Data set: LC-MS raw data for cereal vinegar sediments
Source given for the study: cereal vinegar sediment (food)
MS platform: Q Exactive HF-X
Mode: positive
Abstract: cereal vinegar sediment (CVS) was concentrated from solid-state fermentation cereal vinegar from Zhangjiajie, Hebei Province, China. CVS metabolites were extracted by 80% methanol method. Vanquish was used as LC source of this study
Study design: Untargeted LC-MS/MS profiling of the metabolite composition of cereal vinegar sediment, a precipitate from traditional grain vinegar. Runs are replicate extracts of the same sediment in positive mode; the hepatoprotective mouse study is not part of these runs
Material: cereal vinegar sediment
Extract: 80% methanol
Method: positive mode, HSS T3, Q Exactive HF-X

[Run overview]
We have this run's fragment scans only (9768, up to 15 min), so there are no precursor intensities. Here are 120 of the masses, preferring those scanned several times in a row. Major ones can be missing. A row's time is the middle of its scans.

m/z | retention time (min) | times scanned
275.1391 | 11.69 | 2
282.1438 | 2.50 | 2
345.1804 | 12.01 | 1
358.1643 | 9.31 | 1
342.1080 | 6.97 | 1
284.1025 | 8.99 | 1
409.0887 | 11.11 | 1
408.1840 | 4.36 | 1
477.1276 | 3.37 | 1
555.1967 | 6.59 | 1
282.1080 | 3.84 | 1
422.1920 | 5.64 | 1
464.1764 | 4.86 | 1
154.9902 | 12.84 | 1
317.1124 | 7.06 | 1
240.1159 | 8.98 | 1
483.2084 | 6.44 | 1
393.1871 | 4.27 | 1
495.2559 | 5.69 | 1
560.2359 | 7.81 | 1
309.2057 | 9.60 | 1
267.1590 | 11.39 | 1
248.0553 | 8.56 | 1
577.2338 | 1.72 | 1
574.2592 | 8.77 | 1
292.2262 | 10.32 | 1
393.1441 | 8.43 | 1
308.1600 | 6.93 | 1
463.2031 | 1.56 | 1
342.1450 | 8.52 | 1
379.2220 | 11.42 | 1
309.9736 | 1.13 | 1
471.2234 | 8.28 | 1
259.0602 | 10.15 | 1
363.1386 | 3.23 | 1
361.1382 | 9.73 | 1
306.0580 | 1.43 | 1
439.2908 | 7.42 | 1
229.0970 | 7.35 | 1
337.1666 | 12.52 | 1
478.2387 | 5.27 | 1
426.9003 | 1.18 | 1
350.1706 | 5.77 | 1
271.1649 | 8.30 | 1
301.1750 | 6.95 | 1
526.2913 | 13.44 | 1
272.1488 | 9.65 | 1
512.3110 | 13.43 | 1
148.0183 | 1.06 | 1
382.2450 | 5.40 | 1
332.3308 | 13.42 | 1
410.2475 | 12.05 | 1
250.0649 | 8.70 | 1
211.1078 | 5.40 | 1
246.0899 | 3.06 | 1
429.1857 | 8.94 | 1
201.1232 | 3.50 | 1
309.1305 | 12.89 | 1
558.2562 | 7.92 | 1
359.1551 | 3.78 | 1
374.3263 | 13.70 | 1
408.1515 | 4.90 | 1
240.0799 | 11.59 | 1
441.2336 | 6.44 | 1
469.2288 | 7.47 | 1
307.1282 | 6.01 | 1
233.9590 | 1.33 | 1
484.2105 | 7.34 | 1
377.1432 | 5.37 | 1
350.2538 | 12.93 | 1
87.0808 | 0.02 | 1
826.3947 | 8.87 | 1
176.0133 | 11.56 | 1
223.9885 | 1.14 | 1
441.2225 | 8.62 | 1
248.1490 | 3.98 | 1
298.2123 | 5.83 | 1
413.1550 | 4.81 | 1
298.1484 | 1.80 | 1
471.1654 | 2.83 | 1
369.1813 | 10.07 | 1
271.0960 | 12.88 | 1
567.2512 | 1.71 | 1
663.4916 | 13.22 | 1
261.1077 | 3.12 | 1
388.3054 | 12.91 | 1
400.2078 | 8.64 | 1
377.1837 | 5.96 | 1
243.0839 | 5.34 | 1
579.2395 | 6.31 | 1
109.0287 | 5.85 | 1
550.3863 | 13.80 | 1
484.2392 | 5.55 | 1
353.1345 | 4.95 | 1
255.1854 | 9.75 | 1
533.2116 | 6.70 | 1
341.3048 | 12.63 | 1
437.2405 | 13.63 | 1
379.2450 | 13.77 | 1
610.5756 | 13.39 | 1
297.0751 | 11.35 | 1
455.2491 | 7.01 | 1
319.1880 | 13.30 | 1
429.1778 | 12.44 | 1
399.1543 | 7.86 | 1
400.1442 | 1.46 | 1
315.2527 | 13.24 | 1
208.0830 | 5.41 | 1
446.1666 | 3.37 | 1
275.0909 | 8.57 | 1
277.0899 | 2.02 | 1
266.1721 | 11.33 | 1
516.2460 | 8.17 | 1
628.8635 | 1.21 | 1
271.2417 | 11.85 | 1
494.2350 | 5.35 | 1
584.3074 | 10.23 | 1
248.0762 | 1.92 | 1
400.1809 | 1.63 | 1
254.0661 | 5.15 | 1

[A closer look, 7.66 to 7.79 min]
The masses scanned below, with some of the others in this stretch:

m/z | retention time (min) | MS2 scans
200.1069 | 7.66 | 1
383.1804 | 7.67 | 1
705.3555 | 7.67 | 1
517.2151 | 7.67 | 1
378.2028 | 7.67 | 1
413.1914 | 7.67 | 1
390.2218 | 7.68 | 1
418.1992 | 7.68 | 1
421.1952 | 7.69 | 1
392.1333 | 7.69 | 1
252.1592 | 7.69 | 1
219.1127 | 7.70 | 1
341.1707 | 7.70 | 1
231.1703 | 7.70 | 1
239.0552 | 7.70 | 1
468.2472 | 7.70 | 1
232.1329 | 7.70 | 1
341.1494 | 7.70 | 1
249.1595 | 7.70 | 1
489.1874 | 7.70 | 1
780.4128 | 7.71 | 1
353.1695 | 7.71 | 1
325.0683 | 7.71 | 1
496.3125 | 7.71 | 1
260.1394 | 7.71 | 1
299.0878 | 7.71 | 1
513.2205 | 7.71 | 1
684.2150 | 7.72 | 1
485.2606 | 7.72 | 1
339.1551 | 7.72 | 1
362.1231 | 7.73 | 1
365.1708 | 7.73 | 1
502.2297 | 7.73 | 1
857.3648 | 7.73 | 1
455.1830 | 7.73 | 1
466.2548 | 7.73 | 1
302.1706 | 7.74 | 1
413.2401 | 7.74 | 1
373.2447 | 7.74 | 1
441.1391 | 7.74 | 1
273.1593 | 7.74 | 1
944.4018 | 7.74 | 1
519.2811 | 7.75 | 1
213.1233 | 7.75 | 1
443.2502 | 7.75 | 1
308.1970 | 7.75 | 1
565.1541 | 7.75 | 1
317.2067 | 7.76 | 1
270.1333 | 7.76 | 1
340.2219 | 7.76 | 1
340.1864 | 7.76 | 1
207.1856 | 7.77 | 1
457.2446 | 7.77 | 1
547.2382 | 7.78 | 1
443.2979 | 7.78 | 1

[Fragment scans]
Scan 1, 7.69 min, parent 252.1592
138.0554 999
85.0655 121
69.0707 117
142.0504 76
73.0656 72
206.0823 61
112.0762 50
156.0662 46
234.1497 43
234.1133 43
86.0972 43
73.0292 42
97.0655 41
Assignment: C14H22NO3+; most likely C14H21NO3 as [M+H]+. No structure assigned. Estimated probability 0.70.

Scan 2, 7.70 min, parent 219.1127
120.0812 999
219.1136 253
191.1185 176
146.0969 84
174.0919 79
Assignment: Composition C12H15N2O2+; not identified further. Estimated probability 1.00.

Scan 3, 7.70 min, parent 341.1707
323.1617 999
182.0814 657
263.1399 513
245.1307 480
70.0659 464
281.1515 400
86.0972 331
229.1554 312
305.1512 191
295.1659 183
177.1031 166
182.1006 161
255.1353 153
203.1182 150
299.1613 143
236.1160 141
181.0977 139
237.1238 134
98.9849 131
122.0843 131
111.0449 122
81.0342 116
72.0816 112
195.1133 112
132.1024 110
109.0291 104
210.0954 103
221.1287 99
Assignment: Composition C16H25N2O6+; not identified further. Estimated probability 1.00.

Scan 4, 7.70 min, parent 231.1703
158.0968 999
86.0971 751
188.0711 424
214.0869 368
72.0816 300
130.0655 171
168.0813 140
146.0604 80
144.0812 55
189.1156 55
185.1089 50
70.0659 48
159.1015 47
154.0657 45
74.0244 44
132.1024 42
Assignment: C11H23N2O3+; most likely C11H22N2O3 as [M+H]+. No structure assigned. Much of the strong signal is not assigned to this ion.

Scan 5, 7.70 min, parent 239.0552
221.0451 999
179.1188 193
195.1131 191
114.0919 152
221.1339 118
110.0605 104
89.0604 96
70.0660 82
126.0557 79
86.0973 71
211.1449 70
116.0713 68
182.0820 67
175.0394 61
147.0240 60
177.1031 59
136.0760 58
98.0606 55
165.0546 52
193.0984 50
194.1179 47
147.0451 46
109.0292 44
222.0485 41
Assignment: C11H11O6+; most likely C11H10O6 as [M+H]+. No structure assigned. Estimated probability 0.84.

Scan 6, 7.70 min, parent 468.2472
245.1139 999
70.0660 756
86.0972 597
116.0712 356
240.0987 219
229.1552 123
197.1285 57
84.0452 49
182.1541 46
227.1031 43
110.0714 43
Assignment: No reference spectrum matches. No confident formula. Low-mass fragments fit 116.0712 C5H10NO2+, 86.0972 C5H12N+, 70.0660 C4H8N+. Possible markers: 86.0972 (leucine or isoleucine immonium), 70.0660 (proline immonium).

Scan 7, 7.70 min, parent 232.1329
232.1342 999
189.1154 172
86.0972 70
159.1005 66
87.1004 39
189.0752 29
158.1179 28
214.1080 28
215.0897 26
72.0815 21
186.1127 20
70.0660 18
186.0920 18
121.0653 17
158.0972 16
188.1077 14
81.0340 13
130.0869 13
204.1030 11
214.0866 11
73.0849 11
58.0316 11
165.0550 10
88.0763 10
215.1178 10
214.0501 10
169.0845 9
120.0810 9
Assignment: Composition C14H18NO2+; not identified further. Estimated probability 1.00.

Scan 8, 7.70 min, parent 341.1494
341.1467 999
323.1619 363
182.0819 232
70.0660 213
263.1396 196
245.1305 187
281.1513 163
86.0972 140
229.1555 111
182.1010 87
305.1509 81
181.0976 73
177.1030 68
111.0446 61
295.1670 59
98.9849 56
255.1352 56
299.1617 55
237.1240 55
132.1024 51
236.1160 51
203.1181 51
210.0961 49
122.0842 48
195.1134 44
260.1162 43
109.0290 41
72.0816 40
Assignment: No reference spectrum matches. No confident formula. Low-mass fragments fit 132.1024 C6H14NO2+, 111.0446 C6H7O2+, 109.0290 C6H5O2+, 86.0972 C5H12N+, 70.0660 C4H8N+. Possible markers: 86.0972 (leucine or isoleucine immonium), 70.0660 (proline immonium).

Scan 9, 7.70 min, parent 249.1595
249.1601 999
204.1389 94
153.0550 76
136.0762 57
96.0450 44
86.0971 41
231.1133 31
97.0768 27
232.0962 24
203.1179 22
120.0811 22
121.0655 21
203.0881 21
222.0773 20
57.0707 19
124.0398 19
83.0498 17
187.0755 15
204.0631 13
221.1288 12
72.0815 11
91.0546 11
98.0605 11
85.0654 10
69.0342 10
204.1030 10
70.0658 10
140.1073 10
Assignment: Composition C14H21N2O2+; not identified further. This ion alone may not settle the call. Estimated probability 0.98.

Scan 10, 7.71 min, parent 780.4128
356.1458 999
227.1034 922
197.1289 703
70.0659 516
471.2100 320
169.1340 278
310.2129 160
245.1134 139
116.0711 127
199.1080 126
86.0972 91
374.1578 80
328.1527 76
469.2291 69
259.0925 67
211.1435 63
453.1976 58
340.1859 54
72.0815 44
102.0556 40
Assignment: C36H58N7O12+; most likely C36H57N7O12 as [M+H]+. No structure assigned. Estimated probability 0.97.

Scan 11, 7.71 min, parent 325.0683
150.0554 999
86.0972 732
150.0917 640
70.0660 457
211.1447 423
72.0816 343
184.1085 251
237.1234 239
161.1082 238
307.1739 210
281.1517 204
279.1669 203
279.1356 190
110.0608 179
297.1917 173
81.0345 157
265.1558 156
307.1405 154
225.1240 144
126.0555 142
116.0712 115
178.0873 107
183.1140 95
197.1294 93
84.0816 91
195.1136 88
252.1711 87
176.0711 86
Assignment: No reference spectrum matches. No confident formula. Low-mass fragments fit 150.0917 C9H12NO+, 126.0555 C6H8NO2+, 110.0608 C6H8NO+, 86.0972 C5H12N+, 72.0816 C4H10N+. Possible markers: 86.0972 (leucine or isoleucine immonium).

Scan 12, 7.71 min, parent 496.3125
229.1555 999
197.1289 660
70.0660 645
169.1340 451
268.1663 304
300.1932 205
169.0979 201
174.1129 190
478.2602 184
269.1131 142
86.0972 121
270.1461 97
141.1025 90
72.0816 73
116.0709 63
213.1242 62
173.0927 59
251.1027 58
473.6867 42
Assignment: C24H42N5O6+; most likely C24H41N5O6 as [M+H]+. No structure assigned. Estimated probability 1.00.

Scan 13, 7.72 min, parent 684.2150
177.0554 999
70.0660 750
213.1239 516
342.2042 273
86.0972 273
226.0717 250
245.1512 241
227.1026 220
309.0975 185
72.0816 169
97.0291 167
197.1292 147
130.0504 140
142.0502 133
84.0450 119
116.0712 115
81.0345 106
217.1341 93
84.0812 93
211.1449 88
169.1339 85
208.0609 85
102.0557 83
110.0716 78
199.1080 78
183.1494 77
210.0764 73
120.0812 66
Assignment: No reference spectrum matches. No confident formula. Low-mass fragments fit 142.0502 C6H8NO3+, 130.0504 C5H8NO3+, 97.0291 C5H5O2+, 86.0972 C5H12N+, 72.0816 C4H10N+. Possible markers: 86.0972 (leucine or isoleucine immonium).

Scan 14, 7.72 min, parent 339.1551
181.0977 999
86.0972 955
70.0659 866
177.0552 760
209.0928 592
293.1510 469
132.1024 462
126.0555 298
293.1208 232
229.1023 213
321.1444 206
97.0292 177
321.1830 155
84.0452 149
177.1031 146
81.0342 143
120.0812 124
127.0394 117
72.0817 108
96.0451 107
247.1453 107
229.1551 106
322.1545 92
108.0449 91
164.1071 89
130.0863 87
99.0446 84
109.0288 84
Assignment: Composition C16H23N2O6+; not identified further. Estimated probability 0.94.

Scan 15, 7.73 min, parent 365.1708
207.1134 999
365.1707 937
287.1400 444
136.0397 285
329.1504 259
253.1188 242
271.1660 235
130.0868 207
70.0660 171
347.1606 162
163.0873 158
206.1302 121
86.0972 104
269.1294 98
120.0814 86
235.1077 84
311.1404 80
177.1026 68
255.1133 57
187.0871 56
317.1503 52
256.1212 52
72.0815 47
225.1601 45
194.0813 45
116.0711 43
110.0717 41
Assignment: Composition C18H25N2O6+; not identified further. Estimated probability 0.98.

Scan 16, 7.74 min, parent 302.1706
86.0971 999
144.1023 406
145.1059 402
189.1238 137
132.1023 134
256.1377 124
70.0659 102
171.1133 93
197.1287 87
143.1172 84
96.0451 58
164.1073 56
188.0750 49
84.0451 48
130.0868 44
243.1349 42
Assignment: Best ion formula, uncertain: C13H24N3O5+. The call may need more than this one scan. Estimated probability 0.57.
Ranked candidates for C13H23N3O5 [M+H]+: Pro-Val-Ser, CC(C)C(NC(=O)C1CCCN1)C(=O)NC(CO)C(=O)O: 0.24 | not listed: 0.76

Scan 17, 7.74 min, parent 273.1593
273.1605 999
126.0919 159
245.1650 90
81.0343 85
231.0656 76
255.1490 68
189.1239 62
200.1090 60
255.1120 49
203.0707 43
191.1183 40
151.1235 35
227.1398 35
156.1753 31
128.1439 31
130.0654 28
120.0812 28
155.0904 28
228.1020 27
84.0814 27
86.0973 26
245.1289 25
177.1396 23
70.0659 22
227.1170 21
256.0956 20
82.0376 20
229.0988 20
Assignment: Composition C16H21N2O2+; not identified further. This ion alone may not settle the call. Estimated probability 0.94.

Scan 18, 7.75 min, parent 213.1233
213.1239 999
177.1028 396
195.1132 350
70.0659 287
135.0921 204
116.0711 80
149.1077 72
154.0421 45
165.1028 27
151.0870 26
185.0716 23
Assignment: Composition C10H17N2O3+; not identified further. Possibly formed in the source. Estimated probability 1.00.

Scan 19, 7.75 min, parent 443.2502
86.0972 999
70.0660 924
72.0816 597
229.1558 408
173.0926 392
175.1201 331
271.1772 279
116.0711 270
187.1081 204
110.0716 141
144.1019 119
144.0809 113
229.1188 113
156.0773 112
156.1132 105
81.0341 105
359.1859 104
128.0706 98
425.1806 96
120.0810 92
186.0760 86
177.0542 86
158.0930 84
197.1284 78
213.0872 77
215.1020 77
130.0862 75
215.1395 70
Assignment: C20H35N4O7+; most likely C20H34N4O7 as [M+H]+. No structure assigned. This scan alone may not settle the call. Estimated probability 0.89.

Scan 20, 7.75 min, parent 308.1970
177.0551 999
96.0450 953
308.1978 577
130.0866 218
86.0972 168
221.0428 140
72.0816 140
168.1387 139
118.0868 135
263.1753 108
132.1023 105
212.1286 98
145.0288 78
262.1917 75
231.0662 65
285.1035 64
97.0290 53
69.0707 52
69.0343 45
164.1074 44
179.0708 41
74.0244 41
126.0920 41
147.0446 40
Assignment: Best ion formula, uncertain: C16H26N3O3+. Estimated probability 0.82.

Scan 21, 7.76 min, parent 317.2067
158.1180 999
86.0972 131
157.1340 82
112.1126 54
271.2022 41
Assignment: C15H29N2O5+; most likely C15H28N2O5 as [M+H]+. No structure assigned. Estimated probability 1.00.

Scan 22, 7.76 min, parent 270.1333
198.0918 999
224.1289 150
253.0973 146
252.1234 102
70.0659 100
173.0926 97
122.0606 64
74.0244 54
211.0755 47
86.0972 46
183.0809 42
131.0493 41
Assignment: C13H20NO5+; most likely C13H19NO5 as [M+H]+. No structure assigned. Estimated probability 0.86.

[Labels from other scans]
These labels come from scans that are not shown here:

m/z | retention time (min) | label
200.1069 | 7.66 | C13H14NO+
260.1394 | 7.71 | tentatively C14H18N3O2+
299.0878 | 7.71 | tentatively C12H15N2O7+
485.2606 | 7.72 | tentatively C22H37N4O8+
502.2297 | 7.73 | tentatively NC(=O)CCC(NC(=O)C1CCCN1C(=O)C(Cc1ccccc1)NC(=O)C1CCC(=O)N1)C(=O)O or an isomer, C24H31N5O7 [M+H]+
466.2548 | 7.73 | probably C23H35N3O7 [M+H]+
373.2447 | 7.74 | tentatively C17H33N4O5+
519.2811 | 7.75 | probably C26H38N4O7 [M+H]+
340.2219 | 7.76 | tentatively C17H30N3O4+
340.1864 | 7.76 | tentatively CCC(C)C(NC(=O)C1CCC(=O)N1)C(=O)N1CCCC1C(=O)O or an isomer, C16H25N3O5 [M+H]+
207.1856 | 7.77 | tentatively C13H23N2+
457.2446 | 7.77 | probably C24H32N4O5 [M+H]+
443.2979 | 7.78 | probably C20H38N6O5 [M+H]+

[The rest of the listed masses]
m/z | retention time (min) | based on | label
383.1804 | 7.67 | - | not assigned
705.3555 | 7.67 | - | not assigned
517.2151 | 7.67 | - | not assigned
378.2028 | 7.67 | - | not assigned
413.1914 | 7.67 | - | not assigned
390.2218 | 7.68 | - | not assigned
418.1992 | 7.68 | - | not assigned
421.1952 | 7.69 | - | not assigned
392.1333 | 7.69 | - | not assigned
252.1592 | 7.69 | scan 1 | probably C14H21NO3 [M+H]+
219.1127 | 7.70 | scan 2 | C12H15N2O2+
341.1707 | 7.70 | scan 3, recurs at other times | C16H25N2O6+ (perhaps background, or a peak's tail)
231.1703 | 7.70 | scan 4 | probably C11H22N2O3 [M+H]+ (the spectrum may be mixed)
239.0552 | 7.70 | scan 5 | probably C11H10O6 [M+H]+
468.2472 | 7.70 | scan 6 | not assigned
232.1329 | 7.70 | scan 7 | C14H18NO2+
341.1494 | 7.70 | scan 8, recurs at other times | not assigned (perhaps background, or a peak's tail)
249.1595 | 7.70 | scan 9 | probably C14H21N2O2+
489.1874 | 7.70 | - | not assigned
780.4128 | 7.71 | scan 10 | probably C36H57N7O12 [M+H]+
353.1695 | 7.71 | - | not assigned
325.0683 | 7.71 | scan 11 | not assigned
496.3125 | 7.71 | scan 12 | probably C24H41N5O6 [M+H]+
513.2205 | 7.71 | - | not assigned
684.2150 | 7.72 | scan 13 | not assigned
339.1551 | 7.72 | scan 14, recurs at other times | C16H23N2O6+ (perhaps background, or a peak's tail)
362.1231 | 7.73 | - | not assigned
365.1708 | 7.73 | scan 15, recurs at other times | C18H25N2O6+ (perhaps background, or a peak's tail)
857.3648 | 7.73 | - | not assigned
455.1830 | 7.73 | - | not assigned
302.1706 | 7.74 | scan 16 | tentatively C13H24N3O5+
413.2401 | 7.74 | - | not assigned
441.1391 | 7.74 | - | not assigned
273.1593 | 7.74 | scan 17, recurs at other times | probably C16H21N2O2+ (perhaps background, or a peak's tail)
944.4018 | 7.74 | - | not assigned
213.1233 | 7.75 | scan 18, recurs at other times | C10H17N2O3+ (perhaps background, or a peak's tail)
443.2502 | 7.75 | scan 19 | probably C20H34N4O7 [M+H]+
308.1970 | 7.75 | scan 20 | tentatively C16H26N3O3+
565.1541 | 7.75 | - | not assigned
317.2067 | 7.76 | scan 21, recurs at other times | probably C15H28N2O5 [M+H]+ (perhaps background, or a peak's tail)
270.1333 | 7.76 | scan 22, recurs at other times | probably C13H19NO5 [M+H]+ (perhaps background, or a peak's tail)
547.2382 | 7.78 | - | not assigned